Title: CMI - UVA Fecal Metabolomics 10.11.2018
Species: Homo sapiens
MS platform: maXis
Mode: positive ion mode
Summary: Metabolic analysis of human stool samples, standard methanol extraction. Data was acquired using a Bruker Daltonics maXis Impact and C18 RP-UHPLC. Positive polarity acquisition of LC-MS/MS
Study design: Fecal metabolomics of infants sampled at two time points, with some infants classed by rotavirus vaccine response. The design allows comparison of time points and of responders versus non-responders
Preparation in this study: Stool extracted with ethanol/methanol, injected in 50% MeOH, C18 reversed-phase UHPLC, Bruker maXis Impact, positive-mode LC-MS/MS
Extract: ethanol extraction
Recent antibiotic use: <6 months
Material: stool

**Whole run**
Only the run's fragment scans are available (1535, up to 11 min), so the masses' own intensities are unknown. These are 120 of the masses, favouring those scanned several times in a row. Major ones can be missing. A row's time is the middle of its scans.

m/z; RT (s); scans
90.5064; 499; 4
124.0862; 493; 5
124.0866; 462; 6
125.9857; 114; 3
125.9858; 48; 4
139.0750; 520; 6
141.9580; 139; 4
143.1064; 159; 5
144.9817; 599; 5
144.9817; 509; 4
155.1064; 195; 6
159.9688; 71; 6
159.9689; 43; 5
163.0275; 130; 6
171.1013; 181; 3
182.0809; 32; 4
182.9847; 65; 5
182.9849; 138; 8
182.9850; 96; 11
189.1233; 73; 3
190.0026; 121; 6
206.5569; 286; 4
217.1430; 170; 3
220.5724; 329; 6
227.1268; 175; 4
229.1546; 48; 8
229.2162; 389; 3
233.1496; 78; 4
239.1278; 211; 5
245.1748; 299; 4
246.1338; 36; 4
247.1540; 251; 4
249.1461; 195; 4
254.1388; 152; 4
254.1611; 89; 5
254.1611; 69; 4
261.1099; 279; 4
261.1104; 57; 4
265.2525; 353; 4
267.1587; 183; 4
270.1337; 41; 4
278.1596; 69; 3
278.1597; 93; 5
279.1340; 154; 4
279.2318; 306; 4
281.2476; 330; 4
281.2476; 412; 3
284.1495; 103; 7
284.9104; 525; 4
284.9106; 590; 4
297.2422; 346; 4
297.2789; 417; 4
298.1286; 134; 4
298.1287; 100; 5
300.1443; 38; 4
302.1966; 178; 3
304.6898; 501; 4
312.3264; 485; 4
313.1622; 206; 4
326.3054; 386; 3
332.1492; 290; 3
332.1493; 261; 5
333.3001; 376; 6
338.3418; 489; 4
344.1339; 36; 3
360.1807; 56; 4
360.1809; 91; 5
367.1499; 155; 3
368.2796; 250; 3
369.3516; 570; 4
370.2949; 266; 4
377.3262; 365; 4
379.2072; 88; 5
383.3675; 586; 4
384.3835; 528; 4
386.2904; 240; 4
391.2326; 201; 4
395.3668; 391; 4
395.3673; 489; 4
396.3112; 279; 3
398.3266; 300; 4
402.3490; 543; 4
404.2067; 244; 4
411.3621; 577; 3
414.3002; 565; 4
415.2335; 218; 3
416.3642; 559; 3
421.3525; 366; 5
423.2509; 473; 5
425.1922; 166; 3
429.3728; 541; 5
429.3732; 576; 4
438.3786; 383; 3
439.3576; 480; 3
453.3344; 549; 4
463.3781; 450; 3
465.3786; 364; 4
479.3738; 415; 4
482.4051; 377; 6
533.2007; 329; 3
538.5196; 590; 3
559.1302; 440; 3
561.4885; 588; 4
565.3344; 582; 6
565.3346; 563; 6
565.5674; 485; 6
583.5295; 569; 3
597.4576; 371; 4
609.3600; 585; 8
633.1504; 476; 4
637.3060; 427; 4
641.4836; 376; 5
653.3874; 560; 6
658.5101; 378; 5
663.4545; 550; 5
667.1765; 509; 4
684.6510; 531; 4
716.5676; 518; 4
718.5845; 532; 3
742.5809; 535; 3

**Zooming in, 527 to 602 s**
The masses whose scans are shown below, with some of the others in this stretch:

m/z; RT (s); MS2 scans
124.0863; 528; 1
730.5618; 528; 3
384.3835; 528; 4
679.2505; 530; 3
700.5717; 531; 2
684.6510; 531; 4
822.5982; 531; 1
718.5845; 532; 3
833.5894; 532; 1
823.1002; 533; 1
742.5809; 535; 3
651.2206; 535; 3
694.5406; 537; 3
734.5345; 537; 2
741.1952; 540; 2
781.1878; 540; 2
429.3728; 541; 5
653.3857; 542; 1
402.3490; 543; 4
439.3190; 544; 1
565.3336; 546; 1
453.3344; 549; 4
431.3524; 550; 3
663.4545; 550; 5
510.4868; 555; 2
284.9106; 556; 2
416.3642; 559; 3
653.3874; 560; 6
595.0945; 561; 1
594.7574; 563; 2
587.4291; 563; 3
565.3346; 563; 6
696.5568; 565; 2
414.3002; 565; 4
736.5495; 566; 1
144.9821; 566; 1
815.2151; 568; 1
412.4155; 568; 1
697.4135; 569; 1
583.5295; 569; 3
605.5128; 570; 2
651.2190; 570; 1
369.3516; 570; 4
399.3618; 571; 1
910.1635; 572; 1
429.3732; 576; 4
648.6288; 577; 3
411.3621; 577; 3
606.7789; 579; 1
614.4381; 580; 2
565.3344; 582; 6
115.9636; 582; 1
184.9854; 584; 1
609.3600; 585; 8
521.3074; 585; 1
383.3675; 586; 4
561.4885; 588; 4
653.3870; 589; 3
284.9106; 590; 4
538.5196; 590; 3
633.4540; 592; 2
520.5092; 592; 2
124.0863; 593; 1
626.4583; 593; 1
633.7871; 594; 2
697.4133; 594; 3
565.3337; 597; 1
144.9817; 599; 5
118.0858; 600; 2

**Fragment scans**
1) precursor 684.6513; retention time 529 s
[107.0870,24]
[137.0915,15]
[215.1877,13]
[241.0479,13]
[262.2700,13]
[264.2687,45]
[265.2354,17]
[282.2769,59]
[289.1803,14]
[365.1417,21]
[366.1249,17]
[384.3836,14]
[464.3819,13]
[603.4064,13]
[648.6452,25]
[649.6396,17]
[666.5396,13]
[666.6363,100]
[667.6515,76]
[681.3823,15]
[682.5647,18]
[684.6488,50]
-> Tentative composition C42H86NO5+.

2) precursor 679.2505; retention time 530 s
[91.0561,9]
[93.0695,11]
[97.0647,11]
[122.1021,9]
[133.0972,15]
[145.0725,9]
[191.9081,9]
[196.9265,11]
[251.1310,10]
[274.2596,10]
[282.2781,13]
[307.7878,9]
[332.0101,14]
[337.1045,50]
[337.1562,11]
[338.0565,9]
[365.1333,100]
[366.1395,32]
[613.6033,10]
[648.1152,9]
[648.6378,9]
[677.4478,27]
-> By mass alone: 133.0972 C5H13N2O2+, 97.0647 C6H9O+, 93.0695 C7H9+.

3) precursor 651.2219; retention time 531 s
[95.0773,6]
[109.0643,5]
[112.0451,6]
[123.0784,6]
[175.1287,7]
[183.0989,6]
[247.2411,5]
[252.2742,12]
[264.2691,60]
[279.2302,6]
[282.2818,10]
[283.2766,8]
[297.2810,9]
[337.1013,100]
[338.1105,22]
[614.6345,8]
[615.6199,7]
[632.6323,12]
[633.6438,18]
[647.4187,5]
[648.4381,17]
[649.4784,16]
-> Tentative composition C36H36NaO10+. A better scan would help confirm this. Some main peaks are unassigned, so the spectrum may be mixed.

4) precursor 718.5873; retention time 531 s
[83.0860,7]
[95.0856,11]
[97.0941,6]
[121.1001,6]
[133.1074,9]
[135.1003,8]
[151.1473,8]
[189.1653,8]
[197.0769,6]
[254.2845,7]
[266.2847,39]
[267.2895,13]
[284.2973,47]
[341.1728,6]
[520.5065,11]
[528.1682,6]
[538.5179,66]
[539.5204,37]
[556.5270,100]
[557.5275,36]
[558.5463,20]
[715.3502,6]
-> By mass alone: 151.1473 C11H19+, 95.0856 C7H11+.

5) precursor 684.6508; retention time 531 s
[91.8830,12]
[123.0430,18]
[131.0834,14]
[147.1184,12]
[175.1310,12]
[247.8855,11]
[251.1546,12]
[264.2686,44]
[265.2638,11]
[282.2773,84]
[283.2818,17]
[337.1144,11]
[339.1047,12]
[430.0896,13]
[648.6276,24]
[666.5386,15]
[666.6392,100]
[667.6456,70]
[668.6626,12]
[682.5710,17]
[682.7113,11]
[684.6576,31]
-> A weak lead: Cer 42:0;O4, C42H85NO5, [M+H]+.
Assigned peaks: 666.6392 C42H84NO4+ loss of H2O; 648.6276 C42H82NO3+ loss of 2 H2O; 282.2773 C18H36NO+; 264.2686 C18H34N+; 123.0430 C7H7O2+

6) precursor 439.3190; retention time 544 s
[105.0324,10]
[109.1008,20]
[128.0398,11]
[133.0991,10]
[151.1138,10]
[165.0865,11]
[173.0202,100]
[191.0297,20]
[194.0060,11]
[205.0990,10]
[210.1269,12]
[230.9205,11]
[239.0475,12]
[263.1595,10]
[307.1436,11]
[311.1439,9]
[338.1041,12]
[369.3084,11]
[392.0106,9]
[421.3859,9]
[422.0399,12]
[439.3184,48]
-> Tentative composition C27H44NaO3+.

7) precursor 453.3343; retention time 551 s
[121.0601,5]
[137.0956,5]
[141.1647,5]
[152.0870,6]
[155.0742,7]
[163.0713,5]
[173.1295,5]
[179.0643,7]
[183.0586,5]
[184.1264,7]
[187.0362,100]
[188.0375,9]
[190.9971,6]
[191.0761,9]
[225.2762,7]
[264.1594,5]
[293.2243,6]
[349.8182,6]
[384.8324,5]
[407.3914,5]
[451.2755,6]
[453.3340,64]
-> Tentative composition C28H46NaO3+. This ion alone may not settle the call.
Assigned peaks: 453.3340 precursor; 187.0362 C9H8NaO3+; 137.0956 C9H13O+

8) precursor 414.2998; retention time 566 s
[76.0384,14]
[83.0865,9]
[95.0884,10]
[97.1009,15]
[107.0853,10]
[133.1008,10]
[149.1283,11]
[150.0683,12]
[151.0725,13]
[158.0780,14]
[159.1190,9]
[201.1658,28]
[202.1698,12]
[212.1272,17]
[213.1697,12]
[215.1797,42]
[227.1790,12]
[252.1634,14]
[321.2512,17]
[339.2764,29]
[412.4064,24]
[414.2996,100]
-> Ion formula C26H40NO3+; adduct and structure open.

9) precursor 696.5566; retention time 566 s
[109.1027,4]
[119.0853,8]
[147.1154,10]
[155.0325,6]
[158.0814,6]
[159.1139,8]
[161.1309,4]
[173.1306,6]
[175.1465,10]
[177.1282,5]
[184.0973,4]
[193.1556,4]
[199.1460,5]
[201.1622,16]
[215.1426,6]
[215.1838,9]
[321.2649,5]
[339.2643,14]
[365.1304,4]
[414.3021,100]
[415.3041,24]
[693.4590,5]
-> C44H74NO5+; most likely C44H70O5 as [M+NH4]+. No structure assigned.

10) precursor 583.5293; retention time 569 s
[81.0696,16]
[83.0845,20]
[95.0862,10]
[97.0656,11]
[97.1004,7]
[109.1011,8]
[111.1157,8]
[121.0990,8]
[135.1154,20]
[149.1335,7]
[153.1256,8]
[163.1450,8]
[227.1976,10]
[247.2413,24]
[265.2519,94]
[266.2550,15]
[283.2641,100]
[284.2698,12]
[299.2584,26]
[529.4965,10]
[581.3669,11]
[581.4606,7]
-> Ion formula C36H71O5+; adduct and structure open. A better scan would help confirm this.
Possible structures for C36H70O5 [M+H]+ (probability): 12-(12-hydroxyoctadecanoyloxy)octadecanoic acid, CCCCCCC(O)CCCCCCCCCCC(=O)OC(CCCCCC)CCCCCCCCCCC(=O)O, p=13%; 2-(2-hexadecanoyloxyethoxy)ethyl hexadecanoate, CCCCCCCCCCCCCCCC(=O)OCCOCCOC(=O)CCCCCCCCCCCCCCC, p=7%; 12-(7-hydroxyoctadecanoyloxy)octadecanoic acid, CCCCCCCCCCCC(O)CCCCCC(=O)OC(CCCCCC)CCCCCCCCCCC(=O)O, p=5%; 4-(12-hydroxyoctadecanoyloxy)octadecanoic acid, CCCCCCCCCCCCCCC(CCC(=O)O)OC(=O)CCCCCCCCCCC(O)CCCCCC, p=4%; not listed, p=71%
Assigned peaks: 529.4965 C36H65O2+ loss of 3 H2O; 299.2584 C18H35O3+; 265.2519 C18H33O+; 247.2413 C18H31+; 111.1157 C8H15+; 109.1011 C8H13+; 97.1004 C7H13+; 95.0862 C7H11+; 83.0845 C6H11+; 81.0696 C6H9+

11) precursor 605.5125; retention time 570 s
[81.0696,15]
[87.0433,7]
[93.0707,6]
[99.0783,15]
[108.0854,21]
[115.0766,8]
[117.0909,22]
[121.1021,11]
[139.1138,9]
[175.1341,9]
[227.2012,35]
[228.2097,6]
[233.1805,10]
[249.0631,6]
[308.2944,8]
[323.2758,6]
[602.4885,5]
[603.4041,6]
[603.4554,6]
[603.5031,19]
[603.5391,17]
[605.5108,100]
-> Tentative composition C36H70NaO5+. This ion alone may not settle the call.

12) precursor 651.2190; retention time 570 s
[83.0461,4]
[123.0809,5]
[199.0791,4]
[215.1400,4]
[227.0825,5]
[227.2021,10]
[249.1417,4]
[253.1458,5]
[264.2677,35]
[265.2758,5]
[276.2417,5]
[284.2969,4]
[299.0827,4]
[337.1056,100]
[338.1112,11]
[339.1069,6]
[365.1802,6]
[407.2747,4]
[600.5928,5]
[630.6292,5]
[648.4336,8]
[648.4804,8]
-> Tentative composition C36H36NaO10+. A better scan would help confirm this.
Assigned peaks: 339.1069 C16H19O8+; 337.1056 C20H17O5+; 123.0809 C8H11O+

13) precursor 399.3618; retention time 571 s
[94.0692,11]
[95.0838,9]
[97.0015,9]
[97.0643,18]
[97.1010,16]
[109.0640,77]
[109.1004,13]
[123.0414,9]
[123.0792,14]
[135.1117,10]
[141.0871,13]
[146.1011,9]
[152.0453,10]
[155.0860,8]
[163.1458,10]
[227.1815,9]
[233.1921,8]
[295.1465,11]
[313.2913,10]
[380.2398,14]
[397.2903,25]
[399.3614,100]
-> Ion formula C28H47O+; adduct and structure open.

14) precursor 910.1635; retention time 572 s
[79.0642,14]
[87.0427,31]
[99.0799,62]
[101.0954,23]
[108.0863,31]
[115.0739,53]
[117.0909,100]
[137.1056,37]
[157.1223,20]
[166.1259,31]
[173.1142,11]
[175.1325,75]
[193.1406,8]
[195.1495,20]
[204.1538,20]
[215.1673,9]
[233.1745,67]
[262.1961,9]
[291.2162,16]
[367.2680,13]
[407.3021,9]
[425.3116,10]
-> By mass alone: 157.1223 C9H17O2+, 117.0909 C6H13O2+, 99.0799 C6H11O+.

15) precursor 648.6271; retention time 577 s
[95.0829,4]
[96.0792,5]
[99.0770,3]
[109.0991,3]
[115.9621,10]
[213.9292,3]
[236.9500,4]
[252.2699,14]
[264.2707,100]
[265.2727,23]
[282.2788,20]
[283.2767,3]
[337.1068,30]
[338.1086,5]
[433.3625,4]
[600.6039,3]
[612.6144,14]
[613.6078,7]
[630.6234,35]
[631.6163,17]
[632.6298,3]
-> Ion formula C42H82NO3+; adduct and structure open. A better scan would help confirm this.

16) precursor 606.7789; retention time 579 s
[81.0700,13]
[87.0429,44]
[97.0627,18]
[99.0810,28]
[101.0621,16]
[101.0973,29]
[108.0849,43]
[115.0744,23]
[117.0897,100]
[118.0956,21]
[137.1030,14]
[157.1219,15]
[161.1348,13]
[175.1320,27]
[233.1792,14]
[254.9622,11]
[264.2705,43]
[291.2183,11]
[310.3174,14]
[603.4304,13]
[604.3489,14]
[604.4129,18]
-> By mass alone: 157.1219 C9H17O2+, 81.0700 C6H9+.

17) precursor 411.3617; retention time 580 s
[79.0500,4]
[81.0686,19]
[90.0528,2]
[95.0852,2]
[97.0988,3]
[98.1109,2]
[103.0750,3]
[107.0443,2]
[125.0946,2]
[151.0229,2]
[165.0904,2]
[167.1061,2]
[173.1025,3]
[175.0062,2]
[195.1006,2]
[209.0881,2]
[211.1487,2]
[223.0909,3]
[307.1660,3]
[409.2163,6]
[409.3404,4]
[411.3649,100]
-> By mass alone: 173.1025 C6H13N4O2+, 103.0750 C5H11O2+, 95.0852 C7H11+.

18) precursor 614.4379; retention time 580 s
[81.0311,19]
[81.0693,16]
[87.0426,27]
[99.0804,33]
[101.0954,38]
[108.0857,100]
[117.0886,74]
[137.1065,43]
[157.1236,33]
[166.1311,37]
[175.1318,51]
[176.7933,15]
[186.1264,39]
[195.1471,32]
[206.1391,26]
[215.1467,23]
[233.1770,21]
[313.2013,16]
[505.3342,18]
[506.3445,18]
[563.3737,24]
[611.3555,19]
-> By mass alone: 137.1065 C8H13N2+, 101.0954 C6H13O+, 99.0804 C6H11O+, 81.0693 C6H9+.

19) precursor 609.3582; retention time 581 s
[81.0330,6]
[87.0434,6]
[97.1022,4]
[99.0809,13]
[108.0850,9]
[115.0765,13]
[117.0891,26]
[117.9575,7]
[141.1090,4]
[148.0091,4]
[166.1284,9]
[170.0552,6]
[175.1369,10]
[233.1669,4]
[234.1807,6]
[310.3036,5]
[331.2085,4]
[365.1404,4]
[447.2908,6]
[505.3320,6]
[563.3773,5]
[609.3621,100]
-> By mass alone: 170.0552 C6H8N3O3+, 87.0434 C4H7O2+, 81.0330 C5H5O+.

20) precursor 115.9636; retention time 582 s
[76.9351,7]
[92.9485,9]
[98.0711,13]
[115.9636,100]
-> Likely inorganic or metal-containing ion. A better scan would help confirm this.

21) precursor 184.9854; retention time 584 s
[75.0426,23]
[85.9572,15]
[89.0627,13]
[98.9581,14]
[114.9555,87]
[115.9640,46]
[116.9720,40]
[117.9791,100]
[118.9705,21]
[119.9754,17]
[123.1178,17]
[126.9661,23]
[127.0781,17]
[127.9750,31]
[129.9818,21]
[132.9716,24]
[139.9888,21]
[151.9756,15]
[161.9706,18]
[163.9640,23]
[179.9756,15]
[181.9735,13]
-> Likely inorganic or metal-containing ion.

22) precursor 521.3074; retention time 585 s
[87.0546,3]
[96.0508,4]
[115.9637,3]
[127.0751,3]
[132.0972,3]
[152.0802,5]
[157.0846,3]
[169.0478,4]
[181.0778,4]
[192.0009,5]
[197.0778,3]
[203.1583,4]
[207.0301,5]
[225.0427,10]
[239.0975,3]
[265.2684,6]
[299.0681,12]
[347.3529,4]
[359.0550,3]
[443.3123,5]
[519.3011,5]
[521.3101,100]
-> Likely siloxane background ion. A better scan would help confirm this.

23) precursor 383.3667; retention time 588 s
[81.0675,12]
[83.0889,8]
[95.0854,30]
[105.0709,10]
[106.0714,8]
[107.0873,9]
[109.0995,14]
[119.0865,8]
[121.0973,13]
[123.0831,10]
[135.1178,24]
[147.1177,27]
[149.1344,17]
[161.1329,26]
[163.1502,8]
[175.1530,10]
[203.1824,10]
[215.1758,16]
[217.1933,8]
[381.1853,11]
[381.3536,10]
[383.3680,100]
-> Tentative composition C28H47+.

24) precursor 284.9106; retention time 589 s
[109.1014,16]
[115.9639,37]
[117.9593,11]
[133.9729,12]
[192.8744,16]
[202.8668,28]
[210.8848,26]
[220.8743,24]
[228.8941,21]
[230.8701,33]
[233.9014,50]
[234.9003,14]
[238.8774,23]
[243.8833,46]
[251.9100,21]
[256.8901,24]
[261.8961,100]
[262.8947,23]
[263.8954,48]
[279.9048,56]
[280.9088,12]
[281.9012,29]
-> Likely inorganic or metal-containing ion.

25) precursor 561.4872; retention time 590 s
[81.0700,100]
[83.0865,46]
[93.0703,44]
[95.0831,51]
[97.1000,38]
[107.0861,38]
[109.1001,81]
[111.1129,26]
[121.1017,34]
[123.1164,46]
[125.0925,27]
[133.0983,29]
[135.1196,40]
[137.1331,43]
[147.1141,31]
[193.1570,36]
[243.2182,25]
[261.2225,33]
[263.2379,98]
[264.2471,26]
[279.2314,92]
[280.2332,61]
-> Ion formula C36H65O4+; adduct and structure open.

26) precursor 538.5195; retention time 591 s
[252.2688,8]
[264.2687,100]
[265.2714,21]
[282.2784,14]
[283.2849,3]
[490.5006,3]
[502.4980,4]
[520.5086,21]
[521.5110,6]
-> Level 3: Cer 18:1;O2/16:0 | C34H67NO3 | [M+H]+.
Assigned peaks: 520.5086 C34H66NO2+ loss of H2O; 502.4980 C34H64NO+ loss of 2 H2O; 282.2784 C18H36NO+; 264.2687 C18H34N+; 252.2688 C17H34N+

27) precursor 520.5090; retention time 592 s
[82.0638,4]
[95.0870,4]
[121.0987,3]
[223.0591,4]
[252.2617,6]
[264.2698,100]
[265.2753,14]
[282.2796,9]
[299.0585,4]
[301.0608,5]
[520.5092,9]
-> Elutes with scan 26, and the two masses fit one molecule, C34H67NO3, as [M+H]+ there and [M+H-H2O]+ here. That would make the ion C34H66NO2+.

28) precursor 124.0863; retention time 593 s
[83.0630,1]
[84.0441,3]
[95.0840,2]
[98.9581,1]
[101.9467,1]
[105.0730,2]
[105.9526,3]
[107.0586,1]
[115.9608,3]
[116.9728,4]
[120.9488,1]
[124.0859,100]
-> Ion formula C6H10N3+; adduct and structure open. A better scan would help confirm this.

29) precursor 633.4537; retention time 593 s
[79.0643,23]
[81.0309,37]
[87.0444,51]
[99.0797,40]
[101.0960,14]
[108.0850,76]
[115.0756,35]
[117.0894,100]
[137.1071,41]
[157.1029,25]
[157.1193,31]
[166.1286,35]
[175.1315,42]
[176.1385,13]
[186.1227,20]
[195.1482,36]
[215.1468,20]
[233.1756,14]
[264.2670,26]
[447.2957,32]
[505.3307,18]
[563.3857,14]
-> By mass alone: 137.1071 C8H13N2+, 115.0756 C6H11O2+, 101.0960 C6H13O+, 87.0444 C4H7O2+.

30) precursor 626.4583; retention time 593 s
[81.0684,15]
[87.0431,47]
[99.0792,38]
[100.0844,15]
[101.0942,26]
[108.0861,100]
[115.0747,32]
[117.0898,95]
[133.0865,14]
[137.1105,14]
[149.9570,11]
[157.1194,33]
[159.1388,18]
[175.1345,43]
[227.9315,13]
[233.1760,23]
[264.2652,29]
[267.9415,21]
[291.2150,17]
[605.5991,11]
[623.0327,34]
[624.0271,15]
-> By mass alone: 115.0747 C6H11O2+.

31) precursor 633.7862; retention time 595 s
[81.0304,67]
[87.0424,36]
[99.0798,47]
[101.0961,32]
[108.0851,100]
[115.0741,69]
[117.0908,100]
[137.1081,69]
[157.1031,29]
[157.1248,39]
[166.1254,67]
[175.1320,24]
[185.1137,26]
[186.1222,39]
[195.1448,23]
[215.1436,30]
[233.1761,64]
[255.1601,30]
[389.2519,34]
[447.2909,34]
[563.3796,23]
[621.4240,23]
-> By mass alone: 117.0908 C6H13O2+, 101.0961 C6H13O+, 99.0798 C6H11O+.

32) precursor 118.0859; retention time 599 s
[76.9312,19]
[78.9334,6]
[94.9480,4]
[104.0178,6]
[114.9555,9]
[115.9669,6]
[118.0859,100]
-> Ion formula C5H12NO2+; adduct and structure open. A better scan would help confirm this.

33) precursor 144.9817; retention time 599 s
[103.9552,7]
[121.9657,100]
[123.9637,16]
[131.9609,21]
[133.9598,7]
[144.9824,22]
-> Likely inorganic or metal-containing ion.

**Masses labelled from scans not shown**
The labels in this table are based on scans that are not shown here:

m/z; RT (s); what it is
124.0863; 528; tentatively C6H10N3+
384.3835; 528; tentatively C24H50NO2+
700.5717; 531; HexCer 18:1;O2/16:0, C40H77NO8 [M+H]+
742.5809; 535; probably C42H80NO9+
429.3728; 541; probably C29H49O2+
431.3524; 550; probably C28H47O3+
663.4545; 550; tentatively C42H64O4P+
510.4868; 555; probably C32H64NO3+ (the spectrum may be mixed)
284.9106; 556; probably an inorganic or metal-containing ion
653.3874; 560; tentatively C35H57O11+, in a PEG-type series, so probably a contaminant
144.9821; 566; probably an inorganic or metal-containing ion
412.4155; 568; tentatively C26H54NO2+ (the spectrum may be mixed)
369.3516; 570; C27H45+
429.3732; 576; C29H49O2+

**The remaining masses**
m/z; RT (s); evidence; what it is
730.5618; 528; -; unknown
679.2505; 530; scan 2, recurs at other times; unknown (perhaps background, or a peak's tail)
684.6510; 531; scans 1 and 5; tentatively Cer 42:0;O4, C42H85NO5 [M+H]+
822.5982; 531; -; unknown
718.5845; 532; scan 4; unknown
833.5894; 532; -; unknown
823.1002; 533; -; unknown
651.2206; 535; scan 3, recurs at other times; tentatively C36H36NaO10+ (the spectrum may be mixed) (perhaps background, or a peak's tail)
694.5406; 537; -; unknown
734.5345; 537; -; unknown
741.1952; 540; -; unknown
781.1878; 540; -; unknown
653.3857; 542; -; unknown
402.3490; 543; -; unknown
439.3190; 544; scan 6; tentatively C27H44NaO3+
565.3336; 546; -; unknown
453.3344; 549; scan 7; tentatively C28H46NaO3+
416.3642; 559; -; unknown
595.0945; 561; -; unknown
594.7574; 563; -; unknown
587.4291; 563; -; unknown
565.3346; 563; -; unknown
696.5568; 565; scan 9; probably C44H70O5 [M+NH4]+
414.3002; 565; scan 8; probably C26H40NO3+
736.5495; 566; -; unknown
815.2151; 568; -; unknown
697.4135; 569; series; likely a PEG-type polymer or detergent, in a series 44.026 Da apart in neutral mass
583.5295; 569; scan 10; probably C36H71O5+
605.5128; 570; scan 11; tentatively C36H70NaO5+
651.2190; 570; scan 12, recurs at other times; tentatively C36H36NaO10+ (perhaps background, or a peak's tail)
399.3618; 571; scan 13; probably C28H47O+
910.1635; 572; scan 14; unknown
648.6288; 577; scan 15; probably C42H82NO3+
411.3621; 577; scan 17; unknown
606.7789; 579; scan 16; unknown
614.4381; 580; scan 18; unknown
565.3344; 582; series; likely a PEG-type polymer or detergent, in a series 44.026 Da apart in neutral mass
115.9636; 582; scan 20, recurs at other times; probably an inorganic or metal-containing ion (perhaps background, or a peak's tail)
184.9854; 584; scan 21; probably an inorganic or metal-containing ion
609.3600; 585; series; likely a PEG-type polymer or detergent, in a series 44.026 Da apart in neutral mass
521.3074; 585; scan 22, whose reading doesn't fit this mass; likely a PEG-type polymer or detergent, in a series 44.026 Da apart in neutral mass
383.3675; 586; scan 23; tentatively C28H47+
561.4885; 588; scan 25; probably C36H65O4+
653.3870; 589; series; likely a PEG-type polymer or detergent, in a series 44.026 Da apart in neutral mass
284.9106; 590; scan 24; probably an inorganic or metal-containing ion
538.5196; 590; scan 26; Cer 18:1;O2/16:0, C34H67NO3 [M+H]+
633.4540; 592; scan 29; unknown
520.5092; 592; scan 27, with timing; probably [M+H-H2O]+ of the molecule that gives 538.5196 (Cer 18:1;O2/16:0)
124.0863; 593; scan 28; probably C6H10N3+
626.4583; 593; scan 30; unknown
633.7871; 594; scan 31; unknown
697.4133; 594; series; likely a PEG-type polymer or detergent, in a series 44.026 Da apart in neutral mass
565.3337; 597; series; likely a PEG-type polymer or detergent, in a series 44.026 Da apart in neutral mass
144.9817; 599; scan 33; probably an inorganic or metal-containing ion
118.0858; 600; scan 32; probably C5H12NO2+

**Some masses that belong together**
- At 590 s, 2 masses probably come from one molecule, Cer 18:1;O2/16:0 (C34H67NO3): 538.5196 [M+H]+ and 520.5092 [M+H-H2O]+.